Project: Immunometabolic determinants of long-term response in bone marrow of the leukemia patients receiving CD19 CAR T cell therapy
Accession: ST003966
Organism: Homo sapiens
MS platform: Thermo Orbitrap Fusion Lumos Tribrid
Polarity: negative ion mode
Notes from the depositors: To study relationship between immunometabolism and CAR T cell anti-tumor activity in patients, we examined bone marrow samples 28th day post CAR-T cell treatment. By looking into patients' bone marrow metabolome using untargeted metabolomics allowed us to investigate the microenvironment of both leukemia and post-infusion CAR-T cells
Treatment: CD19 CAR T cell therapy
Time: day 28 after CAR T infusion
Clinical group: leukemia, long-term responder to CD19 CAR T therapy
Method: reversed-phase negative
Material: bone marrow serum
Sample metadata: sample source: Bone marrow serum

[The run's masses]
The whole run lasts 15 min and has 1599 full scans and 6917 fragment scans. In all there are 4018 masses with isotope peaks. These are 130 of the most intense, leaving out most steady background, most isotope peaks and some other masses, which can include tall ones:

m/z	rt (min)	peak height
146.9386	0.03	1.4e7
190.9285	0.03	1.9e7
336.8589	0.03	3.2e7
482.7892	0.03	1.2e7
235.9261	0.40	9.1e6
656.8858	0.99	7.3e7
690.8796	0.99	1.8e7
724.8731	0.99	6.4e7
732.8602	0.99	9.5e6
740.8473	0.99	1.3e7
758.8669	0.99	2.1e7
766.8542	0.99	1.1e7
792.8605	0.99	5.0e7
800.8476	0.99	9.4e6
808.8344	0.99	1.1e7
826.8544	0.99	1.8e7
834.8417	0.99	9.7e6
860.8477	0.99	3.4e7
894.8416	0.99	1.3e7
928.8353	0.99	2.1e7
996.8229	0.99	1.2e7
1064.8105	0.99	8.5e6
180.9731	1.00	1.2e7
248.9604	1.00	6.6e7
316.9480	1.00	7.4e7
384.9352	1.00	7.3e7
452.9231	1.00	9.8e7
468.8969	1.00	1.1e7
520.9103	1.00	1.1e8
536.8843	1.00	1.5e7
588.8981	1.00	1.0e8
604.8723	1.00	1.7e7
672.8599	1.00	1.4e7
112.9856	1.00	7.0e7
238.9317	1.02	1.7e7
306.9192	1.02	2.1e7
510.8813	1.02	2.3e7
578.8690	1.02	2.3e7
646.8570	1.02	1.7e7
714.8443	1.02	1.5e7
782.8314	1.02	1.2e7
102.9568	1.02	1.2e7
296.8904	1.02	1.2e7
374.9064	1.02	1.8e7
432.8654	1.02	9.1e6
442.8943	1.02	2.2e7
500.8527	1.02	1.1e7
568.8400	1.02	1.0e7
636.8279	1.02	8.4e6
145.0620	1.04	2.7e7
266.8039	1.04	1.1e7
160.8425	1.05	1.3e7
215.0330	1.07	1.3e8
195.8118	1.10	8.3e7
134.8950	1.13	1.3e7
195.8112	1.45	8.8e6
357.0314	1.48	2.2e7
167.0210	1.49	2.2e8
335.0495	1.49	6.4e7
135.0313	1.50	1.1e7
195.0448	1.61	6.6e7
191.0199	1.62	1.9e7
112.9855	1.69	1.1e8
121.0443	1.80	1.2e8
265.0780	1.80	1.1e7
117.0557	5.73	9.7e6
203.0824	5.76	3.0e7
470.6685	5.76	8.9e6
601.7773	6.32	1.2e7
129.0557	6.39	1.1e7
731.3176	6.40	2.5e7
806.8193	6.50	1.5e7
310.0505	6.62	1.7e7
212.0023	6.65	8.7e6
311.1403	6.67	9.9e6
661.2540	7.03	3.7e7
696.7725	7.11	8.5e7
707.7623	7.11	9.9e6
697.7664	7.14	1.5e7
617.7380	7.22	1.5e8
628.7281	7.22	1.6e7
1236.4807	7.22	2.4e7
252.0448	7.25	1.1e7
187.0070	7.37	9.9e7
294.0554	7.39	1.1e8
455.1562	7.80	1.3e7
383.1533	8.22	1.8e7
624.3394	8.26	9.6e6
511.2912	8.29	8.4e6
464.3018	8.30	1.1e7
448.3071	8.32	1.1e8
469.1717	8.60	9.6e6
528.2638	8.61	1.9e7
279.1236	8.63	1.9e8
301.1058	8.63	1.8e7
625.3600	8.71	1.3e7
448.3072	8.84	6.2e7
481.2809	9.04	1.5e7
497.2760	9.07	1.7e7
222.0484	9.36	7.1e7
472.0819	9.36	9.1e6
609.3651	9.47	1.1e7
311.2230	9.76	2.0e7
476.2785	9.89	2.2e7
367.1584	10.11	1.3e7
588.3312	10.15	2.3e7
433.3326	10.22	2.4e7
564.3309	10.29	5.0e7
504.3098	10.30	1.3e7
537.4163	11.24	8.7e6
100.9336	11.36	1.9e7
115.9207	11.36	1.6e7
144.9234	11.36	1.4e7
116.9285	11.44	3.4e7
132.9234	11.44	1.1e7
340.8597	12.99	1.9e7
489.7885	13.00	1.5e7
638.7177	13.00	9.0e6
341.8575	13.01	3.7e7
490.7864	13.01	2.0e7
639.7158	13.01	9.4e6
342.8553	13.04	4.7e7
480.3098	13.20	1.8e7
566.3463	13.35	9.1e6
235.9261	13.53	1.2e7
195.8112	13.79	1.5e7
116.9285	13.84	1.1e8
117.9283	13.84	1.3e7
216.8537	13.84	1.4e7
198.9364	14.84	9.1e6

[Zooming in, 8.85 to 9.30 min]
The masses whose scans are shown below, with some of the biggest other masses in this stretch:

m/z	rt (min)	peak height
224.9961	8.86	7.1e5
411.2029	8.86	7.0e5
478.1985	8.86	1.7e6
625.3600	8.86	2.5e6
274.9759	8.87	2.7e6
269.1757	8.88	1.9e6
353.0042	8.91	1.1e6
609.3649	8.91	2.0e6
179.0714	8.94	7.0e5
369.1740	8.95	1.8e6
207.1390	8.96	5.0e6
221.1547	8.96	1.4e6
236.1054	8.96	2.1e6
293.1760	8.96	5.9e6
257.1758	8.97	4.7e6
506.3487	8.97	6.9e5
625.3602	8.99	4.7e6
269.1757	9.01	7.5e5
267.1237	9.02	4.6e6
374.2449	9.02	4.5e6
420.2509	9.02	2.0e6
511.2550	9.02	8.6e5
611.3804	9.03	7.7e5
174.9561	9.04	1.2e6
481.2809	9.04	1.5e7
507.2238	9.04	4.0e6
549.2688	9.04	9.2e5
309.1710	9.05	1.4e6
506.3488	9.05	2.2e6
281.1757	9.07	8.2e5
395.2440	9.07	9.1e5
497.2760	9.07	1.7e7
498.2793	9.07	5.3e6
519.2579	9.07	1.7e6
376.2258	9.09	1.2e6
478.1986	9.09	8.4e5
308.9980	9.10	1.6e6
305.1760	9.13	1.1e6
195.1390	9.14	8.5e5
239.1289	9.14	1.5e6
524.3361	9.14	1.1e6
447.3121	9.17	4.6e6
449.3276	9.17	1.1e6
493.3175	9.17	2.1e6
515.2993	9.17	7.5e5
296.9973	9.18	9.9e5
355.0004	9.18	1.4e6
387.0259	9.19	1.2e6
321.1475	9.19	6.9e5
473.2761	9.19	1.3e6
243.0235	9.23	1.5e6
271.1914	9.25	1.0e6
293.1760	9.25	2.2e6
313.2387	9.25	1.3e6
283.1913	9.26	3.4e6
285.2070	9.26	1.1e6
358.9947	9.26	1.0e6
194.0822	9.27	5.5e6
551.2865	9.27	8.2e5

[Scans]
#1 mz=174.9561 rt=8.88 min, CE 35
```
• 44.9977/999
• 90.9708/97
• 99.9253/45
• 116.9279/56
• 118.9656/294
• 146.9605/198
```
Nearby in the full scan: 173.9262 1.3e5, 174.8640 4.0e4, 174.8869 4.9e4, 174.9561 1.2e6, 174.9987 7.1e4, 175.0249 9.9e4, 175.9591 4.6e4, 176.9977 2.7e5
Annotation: Reads as inorganic or metal-containing ion. Estimated probability 0.80.

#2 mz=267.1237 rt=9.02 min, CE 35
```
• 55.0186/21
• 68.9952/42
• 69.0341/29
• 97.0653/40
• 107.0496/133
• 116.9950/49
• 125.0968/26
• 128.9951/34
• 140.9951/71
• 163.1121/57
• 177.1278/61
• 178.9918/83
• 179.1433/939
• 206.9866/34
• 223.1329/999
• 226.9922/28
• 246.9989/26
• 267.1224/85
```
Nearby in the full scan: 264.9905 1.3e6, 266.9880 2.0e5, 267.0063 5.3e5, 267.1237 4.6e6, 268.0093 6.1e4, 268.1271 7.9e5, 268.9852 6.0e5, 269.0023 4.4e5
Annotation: Likely formula C14H20O5 ([M-H]-, ion C14H19O5-). Estimated probability 0.92.
Peaks:
267.1224: C14H19O5- precursor
223.1329: C13H19O3-
179.1433: C12H19O-
177.1278: C12H17O-
163.1121: C11H15O-
107.0496: C7H7O-
97.0653: C6H9O-
Ranked candidates for C14H20O5 [M-H]-:
CCCCCc1oc(CCC(=O)O)c(C(=O)O)c1C (0.43)
2-(2-carboxyethyl)-4,5-dipropylfuran-3-carboxylic acid, CCCc1oc(CCC(=O)O)c(C(=O)O)c1CCC (0.04)
other (0.53)

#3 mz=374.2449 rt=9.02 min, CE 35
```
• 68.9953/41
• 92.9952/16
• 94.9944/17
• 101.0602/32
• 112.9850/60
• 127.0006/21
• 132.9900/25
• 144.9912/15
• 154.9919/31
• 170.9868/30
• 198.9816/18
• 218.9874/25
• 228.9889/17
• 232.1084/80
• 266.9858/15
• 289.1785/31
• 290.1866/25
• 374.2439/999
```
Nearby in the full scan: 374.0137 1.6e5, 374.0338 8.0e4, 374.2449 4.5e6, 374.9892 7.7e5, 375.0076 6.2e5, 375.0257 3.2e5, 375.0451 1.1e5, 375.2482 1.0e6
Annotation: Tentative composition C21H32N3O3-.

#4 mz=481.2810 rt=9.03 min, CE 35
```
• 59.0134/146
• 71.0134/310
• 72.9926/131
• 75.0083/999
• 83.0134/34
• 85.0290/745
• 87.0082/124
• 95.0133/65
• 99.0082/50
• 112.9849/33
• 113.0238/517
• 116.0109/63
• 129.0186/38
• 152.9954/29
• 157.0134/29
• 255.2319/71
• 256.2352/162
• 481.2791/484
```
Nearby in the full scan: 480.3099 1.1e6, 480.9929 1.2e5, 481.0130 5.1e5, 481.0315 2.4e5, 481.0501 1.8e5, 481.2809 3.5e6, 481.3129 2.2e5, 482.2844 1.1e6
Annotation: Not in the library, but it fragments like Androsterone glucuronide (CC12CCC3C(CCC4CC(OC5OC(C(=O)O)C(O)C(O)C5O)CCC43C)C1CCC2=O) offset by +16.0313 = +CH4. (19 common, 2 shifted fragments) Ion C26H41O8-, neutral C26H42O8. Treat the relationship as a lead only.
Peaks:
481.2791: C26H41O8- precursor
157.0134: C6H5O5-
129.0186: C5H5O4-
113.0238: C5H5O3-
99.0082: C4H3O3-
95.0133: C5H3O2-
87.0082: C3H3O3-
85.0290: C4H5O2-
83.0134: C4H3O2-
75.0083: C2H3O3-
72.9926: C2HO3-
71.0134: C3H3O2-
59.0134: C2H3O2-

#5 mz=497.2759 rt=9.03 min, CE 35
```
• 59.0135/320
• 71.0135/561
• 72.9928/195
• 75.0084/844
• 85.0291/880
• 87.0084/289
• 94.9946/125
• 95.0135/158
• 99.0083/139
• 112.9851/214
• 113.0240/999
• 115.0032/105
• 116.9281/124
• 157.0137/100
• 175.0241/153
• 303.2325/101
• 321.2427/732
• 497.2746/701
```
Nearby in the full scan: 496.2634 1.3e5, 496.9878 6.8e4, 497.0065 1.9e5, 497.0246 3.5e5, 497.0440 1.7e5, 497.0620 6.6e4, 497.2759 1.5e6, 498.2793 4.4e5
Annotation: Likely formula C26H42O9 ([M-H]-, ion C26H41O9-). Estimated probability 0.93.
Peaks:
497.2746: C26H41O9- precursor
321.2427: C20H33O3-
175.0241: C6H7O6-
157.0137: C6H5O5-
115.0032: C4H3O4-
113.0240: C5H5O3-
99.0083: C4H3O3-
95.0135: C5H3O2-
87.0084: C3H3O3-
85.0291: C4H5O2-
75.0084: C2H3O3-
72.9928: C2HO3-
71.0135: C3H3O2-
59.0135: C2H3O2-

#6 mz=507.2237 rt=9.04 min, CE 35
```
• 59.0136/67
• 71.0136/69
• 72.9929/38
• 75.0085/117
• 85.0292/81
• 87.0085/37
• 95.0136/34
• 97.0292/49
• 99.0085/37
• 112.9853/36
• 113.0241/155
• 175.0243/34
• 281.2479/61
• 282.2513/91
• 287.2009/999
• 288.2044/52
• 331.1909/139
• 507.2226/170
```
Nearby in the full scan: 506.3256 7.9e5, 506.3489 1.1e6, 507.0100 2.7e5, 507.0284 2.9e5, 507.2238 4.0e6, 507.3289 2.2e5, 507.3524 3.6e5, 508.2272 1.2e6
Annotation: Likely formula C26H36O10 ([M-H]-, ion C26H35O10-). Estimated probability 0.97.
Peaks:
507.2226: C26H35O10- precursor
287.2009: C19H27O2-
113.0241: C5H5O3-
97.0292: C5H5O2-
85.0292: C4H5O2-
75.0085: C2H3O3-
71.0136: C3H3O2-
59.0136: C2H3O2-

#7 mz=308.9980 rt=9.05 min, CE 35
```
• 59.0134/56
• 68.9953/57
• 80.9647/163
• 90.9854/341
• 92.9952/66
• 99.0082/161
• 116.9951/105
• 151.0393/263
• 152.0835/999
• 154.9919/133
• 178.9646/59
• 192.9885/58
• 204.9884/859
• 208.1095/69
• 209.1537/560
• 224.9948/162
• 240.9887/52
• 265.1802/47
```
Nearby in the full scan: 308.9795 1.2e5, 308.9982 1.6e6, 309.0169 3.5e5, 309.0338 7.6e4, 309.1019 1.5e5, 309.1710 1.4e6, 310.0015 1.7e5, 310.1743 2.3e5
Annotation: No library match. No formula scored well. The spectrum may be mixed.

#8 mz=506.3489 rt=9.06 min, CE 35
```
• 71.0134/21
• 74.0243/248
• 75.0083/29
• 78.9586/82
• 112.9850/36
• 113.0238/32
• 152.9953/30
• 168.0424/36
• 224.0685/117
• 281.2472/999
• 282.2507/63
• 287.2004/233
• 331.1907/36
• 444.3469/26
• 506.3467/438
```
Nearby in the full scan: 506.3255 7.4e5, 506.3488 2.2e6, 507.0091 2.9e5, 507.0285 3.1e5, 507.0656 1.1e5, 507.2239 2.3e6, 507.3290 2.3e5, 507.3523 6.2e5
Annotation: Formula C29H49NO6 ([M-H]-), rings plus double bonds: 6. No structure assigned.
Peaks:
506.3467: C29H48NO6- precursor
287.2004: C19H27O2-
281.2472: C18H33O2-
224.0685: C11H12O5-•
74.0243: C2H4NO2-

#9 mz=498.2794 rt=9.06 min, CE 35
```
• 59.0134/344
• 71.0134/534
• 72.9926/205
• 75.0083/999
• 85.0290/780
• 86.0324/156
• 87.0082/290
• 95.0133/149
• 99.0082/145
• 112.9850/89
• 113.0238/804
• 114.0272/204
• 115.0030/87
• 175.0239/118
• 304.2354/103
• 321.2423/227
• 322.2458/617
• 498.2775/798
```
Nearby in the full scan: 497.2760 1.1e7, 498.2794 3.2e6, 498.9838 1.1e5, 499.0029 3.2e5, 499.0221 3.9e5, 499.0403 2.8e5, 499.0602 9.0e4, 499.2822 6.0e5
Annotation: Likely formula C26H42O9 ([M-H]-, ion C26H41O9-). The selected precursor is its M+1 isotope peak. Estimated probability 0.89.

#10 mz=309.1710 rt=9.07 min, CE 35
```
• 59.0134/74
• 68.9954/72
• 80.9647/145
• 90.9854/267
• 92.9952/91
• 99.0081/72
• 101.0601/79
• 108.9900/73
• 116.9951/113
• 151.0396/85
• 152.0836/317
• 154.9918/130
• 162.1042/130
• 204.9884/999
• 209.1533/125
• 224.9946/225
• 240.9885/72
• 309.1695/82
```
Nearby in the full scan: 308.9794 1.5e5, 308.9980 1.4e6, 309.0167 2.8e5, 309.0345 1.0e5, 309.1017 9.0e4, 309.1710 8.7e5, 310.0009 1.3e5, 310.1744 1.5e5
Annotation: Tentative composition C17H25O5-. Much of the strong signal is not assigned to this ion. The spectrum may be mixed.

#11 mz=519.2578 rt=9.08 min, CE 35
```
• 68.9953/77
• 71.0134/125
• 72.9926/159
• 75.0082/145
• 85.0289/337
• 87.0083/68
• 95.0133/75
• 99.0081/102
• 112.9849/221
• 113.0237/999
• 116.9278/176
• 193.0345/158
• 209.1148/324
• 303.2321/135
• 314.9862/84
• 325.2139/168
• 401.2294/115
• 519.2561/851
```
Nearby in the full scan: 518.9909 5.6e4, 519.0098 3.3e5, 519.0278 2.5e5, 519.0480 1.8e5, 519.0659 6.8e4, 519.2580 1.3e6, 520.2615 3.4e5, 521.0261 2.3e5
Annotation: Appears at about the same time as scan 5, and together they fit one molecule, C26H42O9, as [M-H]- there and [M+Na-2H]- here. So this ion is probably C26H40NaO9-.
Peaks:
519.2561: C26H40NaO9- precursor
401.2294: C22H34NaO5-
325.2139: C20H30NaO2-
303.2321: C20H31O2-
209.1148: C10H18NaO3-
193.0345: C6H9O7-
113.0237: C5H5O3-
112.9849: C2H2NaO4-
99.0081: C4H3O3-
95.0133: C5H3O2-
87.0083: C3H3O3-
85.0289: C4H5O2-
75.0082: C2H3O3-
72.9926: C2HO3-
71.0134: C3H3O2-
68.9953: CH2NaO2-

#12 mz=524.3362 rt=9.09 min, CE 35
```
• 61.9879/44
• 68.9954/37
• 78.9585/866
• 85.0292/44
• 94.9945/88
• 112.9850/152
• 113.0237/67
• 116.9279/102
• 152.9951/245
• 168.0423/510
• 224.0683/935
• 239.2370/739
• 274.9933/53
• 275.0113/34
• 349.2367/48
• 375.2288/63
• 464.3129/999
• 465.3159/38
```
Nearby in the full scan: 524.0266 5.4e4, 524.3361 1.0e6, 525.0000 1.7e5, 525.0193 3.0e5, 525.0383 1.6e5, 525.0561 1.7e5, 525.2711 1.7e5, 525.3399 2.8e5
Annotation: Ion formula C25H51NO8P-; adduct and structure open. Estimated probability 0.99. Class: Glycerophospholipids.
Peaks:
464.3129: C23H47NO6P-
375.2288: C19H36O5P-
239.2370: C16H31O-
224.0683: C7H15NO5P-
168.0423: C4H11NO4P-
152.9951: C3H6O5P-
113.0237: C5H5O3-
85.0292: C4H5O2-
78.9585: O3P-

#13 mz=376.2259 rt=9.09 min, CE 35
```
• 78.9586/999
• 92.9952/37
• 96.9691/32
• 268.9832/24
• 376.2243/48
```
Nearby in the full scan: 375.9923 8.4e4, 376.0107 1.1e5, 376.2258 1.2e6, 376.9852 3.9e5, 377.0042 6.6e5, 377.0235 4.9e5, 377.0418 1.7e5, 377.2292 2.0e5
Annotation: Likely formula C18H36NO5P ([M-H]-, ion C18H35NO5P-). Estimated probability 0.98. Class: Organic phosphoric acids and derivatives.
Peaks:
376.2243: C18H35NO5P- precursor
78.9586: O3P-

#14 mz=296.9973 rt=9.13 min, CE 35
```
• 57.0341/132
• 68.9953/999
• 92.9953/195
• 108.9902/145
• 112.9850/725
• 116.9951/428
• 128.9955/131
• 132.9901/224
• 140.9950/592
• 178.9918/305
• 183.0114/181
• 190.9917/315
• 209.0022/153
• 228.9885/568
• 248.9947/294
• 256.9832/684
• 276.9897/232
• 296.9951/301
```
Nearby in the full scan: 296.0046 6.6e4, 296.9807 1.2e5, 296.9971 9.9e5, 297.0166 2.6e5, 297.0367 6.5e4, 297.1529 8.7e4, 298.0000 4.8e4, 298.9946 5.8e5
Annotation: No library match. No formula scored well. Neutral losses: HF to 276.9897.

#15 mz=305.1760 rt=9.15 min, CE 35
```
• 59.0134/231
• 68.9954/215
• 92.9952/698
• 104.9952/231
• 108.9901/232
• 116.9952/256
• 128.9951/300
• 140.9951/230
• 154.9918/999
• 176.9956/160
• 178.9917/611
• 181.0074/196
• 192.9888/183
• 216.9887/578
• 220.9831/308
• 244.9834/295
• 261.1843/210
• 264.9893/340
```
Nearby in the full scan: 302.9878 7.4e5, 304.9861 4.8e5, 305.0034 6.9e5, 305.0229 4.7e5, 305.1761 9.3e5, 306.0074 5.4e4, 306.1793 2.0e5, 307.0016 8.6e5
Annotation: Tentative composition C18H25O4-. Much of the strong signal is not assigned to this ion. The spectrum may be mixed.

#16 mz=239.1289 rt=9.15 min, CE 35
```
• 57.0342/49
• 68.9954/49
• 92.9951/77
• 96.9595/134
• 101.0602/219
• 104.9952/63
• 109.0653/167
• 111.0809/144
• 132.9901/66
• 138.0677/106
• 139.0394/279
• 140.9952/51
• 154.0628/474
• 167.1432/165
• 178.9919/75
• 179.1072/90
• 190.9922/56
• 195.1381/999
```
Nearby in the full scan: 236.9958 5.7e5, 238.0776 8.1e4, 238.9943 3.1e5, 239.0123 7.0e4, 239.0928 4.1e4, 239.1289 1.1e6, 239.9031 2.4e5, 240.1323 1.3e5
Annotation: Likely formula C13H20O4 ([M-H]-, ion C13H19O4-). Estimated probability 0.99.
Peaks:
195.1381: C12H19O2-
179.1072: C11H15O2-
167.1432: C11H19O-
154.0628: C8H10O3-•
139.0394: C7H7O3-
138.0677: C8H10O2-•
111.0809: C7H11O-
109.0653: C7H9O-
101.0602: C5H9O2-
57.0342: C3H5O-

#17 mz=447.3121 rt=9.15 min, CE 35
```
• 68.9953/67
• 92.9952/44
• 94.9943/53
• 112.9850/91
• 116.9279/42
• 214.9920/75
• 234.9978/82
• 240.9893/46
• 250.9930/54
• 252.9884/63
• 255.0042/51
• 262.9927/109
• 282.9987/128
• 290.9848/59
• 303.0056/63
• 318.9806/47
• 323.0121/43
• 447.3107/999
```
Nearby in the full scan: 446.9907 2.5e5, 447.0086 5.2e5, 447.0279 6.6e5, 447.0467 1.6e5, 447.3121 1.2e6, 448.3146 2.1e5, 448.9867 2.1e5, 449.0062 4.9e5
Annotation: Tentative composition C27H43O5-. Another ion of the same compound would help confirm this. The spectrum may be mixed.

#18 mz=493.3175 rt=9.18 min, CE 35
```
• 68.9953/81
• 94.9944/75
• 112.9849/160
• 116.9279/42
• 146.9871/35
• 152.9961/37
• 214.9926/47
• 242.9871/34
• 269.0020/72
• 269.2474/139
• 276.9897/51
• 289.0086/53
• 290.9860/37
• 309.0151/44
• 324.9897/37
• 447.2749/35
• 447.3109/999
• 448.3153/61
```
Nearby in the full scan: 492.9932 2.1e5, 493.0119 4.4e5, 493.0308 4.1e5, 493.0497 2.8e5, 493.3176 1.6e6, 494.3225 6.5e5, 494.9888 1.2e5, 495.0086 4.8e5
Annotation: Elutes with scan 17, and the two masses fit one molecule, C27H44O5, as [M-H]- there and [M+HCOO]- here. That would make the ion C28H45O7-.

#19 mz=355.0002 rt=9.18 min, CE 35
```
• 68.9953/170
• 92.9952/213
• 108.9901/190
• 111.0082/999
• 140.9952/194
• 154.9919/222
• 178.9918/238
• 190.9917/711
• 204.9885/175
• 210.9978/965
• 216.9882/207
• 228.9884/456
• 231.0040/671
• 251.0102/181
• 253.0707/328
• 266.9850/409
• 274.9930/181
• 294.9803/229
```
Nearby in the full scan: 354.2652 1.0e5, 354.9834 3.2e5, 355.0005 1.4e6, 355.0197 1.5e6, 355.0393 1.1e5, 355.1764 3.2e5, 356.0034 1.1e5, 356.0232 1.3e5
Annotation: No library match. No formula scored well. The spectrum may be mixed.

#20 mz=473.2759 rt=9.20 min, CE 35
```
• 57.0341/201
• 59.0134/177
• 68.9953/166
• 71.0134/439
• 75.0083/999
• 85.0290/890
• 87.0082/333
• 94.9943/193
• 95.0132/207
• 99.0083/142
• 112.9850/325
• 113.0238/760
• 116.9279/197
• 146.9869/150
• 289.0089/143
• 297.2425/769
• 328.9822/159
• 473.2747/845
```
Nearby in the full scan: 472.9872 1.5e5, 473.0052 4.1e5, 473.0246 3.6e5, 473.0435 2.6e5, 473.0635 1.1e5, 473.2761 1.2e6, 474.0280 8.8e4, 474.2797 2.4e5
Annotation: Likely formula C24H42O9 ([M-H]-, ion C24H41O9-). Estimated probability 0.90. The spectrum may be mixed.
Peaks:
473.2747: C24H41O9- precursor
297.2425: C18H33O3-
113.0238: C5H5O3-
99.0083: C4H3O3-
95.0132: C5H3O2-
87.0082: C3H3O3-
85.0290: C4H5O2-
75.0083: C2H3O3-
71.0134: C3H3O2-
59.0134: C2H3O2-
57.0341: C3H5O-

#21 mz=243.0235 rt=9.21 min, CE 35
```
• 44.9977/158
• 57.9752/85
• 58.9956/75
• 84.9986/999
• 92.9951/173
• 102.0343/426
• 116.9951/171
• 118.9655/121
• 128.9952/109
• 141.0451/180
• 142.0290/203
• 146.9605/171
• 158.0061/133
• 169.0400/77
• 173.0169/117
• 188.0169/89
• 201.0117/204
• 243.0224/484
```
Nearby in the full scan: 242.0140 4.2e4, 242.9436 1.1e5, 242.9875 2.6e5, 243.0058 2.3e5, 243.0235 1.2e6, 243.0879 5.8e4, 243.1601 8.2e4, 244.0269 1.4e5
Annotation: Likely formula C12H8N2O2S ([M-H]-, ion C12H7N2O2S-).

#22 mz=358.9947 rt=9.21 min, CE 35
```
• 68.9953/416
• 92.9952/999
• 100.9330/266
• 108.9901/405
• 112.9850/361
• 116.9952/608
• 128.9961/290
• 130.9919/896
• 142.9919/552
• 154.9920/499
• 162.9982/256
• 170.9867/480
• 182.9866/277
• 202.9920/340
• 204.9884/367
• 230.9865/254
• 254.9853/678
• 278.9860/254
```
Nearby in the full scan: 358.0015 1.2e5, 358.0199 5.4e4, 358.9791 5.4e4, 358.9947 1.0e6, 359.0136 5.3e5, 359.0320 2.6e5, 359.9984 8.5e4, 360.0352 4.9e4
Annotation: Reads as metal adduct ion. Estimated probability 0.78.

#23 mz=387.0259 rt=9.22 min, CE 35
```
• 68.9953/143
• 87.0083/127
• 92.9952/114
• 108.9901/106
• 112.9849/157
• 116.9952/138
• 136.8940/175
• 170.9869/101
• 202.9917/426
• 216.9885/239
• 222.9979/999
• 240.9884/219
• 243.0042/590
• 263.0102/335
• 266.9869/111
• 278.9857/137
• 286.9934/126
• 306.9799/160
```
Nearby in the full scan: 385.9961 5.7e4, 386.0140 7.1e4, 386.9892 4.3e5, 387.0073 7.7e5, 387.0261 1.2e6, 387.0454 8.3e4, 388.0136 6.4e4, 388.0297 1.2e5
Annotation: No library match. No formula scored well. The spectrum may be mixed.

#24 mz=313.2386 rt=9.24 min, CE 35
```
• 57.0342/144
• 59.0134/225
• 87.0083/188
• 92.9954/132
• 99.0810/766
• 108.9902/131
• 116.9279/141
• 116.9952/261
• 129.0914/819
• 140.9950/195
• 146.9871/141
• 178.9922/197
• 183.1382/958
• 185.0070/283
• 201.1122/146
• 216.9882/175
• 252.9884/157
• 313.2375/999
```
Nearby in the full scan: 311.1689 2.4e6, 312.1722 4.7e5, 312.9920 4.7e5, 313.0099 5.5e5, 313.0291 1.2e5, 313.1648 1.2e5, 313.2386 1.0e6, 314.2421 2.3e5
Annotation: Likely formula C18H34O4 ([M-H]-, ion C18H33O4-). Estimated probability 0.99. Class: Fatty Acyls. The spectrum may be mixed.
Peaks:
313.2375: C18H33O4- precursor
201.1122: C10H17O4-
183.1382: C11H19O2-
129.0914: C7H13O2-
99.0810: C6H11O-
87.0083: C3H3O3-
59.0134: C2H3O2-
57.0342: C3H5O-

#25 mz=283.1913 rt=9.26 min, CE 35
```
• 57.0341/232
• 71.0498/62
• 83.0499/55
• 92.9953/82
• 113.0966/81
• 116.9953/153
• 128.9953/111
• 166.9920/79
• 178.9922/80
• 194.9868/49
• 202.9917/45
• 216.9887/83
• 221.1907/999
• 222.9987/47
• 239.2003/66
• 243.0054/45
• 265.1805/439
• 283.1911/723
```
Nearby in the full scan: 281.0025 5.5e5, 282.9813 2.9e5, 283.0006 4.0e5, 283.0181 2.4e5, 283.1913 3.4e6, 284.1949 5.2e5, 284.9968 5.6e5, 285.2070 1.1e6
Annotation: Probably FA 16:2;O2, C16H28O4, as [M-H]-. Estimated probability 0.76.
Peaks:
283.1911: C16H27O4- precursor
239.2003: C15H27O2-
221.1907: C15H25O-
113.0966: C7H13O-
83.0499: C5H7O-
71.0498: C4H7O-
57.0341: C3H5O-

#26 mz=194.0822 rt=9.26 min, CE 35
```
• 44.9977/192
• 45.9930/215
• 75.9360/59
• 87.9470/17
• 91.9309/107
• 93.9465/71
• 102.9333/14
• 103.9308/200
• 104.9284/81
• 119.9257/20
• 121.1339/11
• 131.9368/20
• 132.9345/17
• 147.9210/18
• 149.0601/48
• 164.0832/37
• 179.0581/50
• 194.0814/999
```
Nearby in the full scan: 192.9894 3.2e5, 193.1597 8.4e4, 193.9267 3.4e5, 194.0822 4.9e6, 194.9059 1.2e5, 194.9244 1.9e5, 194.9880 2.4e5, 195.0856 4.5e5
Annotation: Likely formula C10H13NO3 ([M-H]-, ion C10H12NO3-).

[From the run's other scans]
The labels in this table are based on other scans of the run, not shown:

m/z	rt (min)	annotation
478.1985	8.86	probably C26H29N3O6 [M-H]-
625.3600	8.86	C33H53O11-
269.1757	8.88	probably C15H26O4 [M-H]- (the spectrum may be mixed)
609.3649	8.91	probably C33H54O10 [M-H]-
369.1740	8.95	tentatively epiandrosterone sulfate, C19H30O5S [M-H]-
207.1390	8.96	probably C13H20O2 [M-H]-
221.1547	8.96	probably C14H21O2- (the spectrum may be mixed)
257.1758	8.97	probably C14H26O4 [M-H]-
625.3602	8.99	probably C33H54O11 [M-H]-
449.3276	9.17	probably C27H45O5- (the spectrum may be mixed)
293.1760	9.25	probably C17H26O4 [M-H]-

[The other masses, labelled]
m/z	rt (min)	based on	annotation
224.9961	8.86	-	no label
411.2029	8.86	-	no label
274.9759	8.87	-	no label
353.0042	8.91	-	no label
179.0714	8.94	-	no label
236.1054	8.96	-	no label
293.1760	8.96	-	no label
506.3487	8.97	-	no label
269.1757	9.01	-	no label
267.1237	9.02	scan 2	probably C14H20O5 [M-H]-
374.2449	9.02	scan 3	tentatively C21H32N3O3-
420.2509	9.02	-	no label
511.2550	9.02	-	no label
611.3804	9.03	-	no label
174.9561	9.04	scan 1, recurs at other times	probably an inorganic or metal-containing ion (perhaps background, or a peak's tail)
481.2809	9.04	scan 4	C26H41O8-
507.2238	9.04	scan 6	probably C26H36O10 [M-H]-
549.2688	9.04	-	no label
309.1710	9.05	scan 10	tentatively C17H25O5- (the spectrum may be mixed)
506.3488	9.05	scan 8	probably C29H49NO6 [M-H]-
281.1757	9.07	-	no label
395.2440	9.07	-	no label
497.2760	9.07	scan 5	probably C26H42O9 [M-H]-
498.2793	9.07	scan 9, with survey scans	probably an isotope peak of 497.2760
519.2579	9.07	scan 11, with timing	probably [M+Na-2H]- of the molecule that gives 497.2760 (C26H42O9)
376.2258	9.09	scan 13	probably C18H36NO5P [M-H]-
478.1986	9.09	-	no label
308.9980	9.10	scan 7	no label
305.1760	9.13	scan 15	tentatively C18H25O4- (the spectrum may be mixed)
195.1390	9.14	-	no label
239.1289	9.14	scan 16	probably C13H20O4 [M-H]-
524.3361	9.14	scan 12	C25H51NO8P-
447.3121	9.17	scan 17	tentatively C27H43O5- (the spectrum may be mixed), which with 493.3175 and 515.2993 fits [M-H]- of C27H44O5
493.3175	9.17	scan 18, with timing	probably [M+HCOO]- of the molecule that gives 447.3121 (tentatively C27H44O5)
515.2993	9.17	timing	probably [M-H+HCOONa]- of the molecule that gives 447.3121 (tentatively C27H44O5)
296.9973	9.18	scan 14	no label
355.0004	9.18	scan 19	no label
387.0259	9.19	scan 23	no label
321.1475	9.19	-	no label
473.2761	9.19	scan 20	probably C24H42O9 [M-H]- (the spectrum may be mixed)
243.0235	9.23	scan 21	probably C12H8N2O2S [M-H]-
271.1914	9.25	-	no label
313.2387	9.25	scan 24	probably C18H34O4 [M-H]- (the spectrum may be mixed)
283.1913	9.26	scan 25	likely FA 16:2;O2, C16H28O4 [M-H]-
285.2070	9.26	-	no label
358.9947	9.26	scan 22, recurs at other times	probably a metal adduct ion (perhaps background, or a peak's tail)
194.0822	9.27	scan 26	probably C10H13NO3 [M-H]-
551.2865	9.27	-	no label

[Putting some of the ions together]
- At 9.07 min, 2 masses probably come from one molecule, C26H42O9: 497.2760 [M-H]- and 519.2579 [M+Na-2H]-.
- At 9.17 min, 3 masses probably come from one molecule, C27H44O5: 447.3121 [M-H]-, 493.3175 [M+HCOO]- and 515.2993 [M-H+HCOONa]-.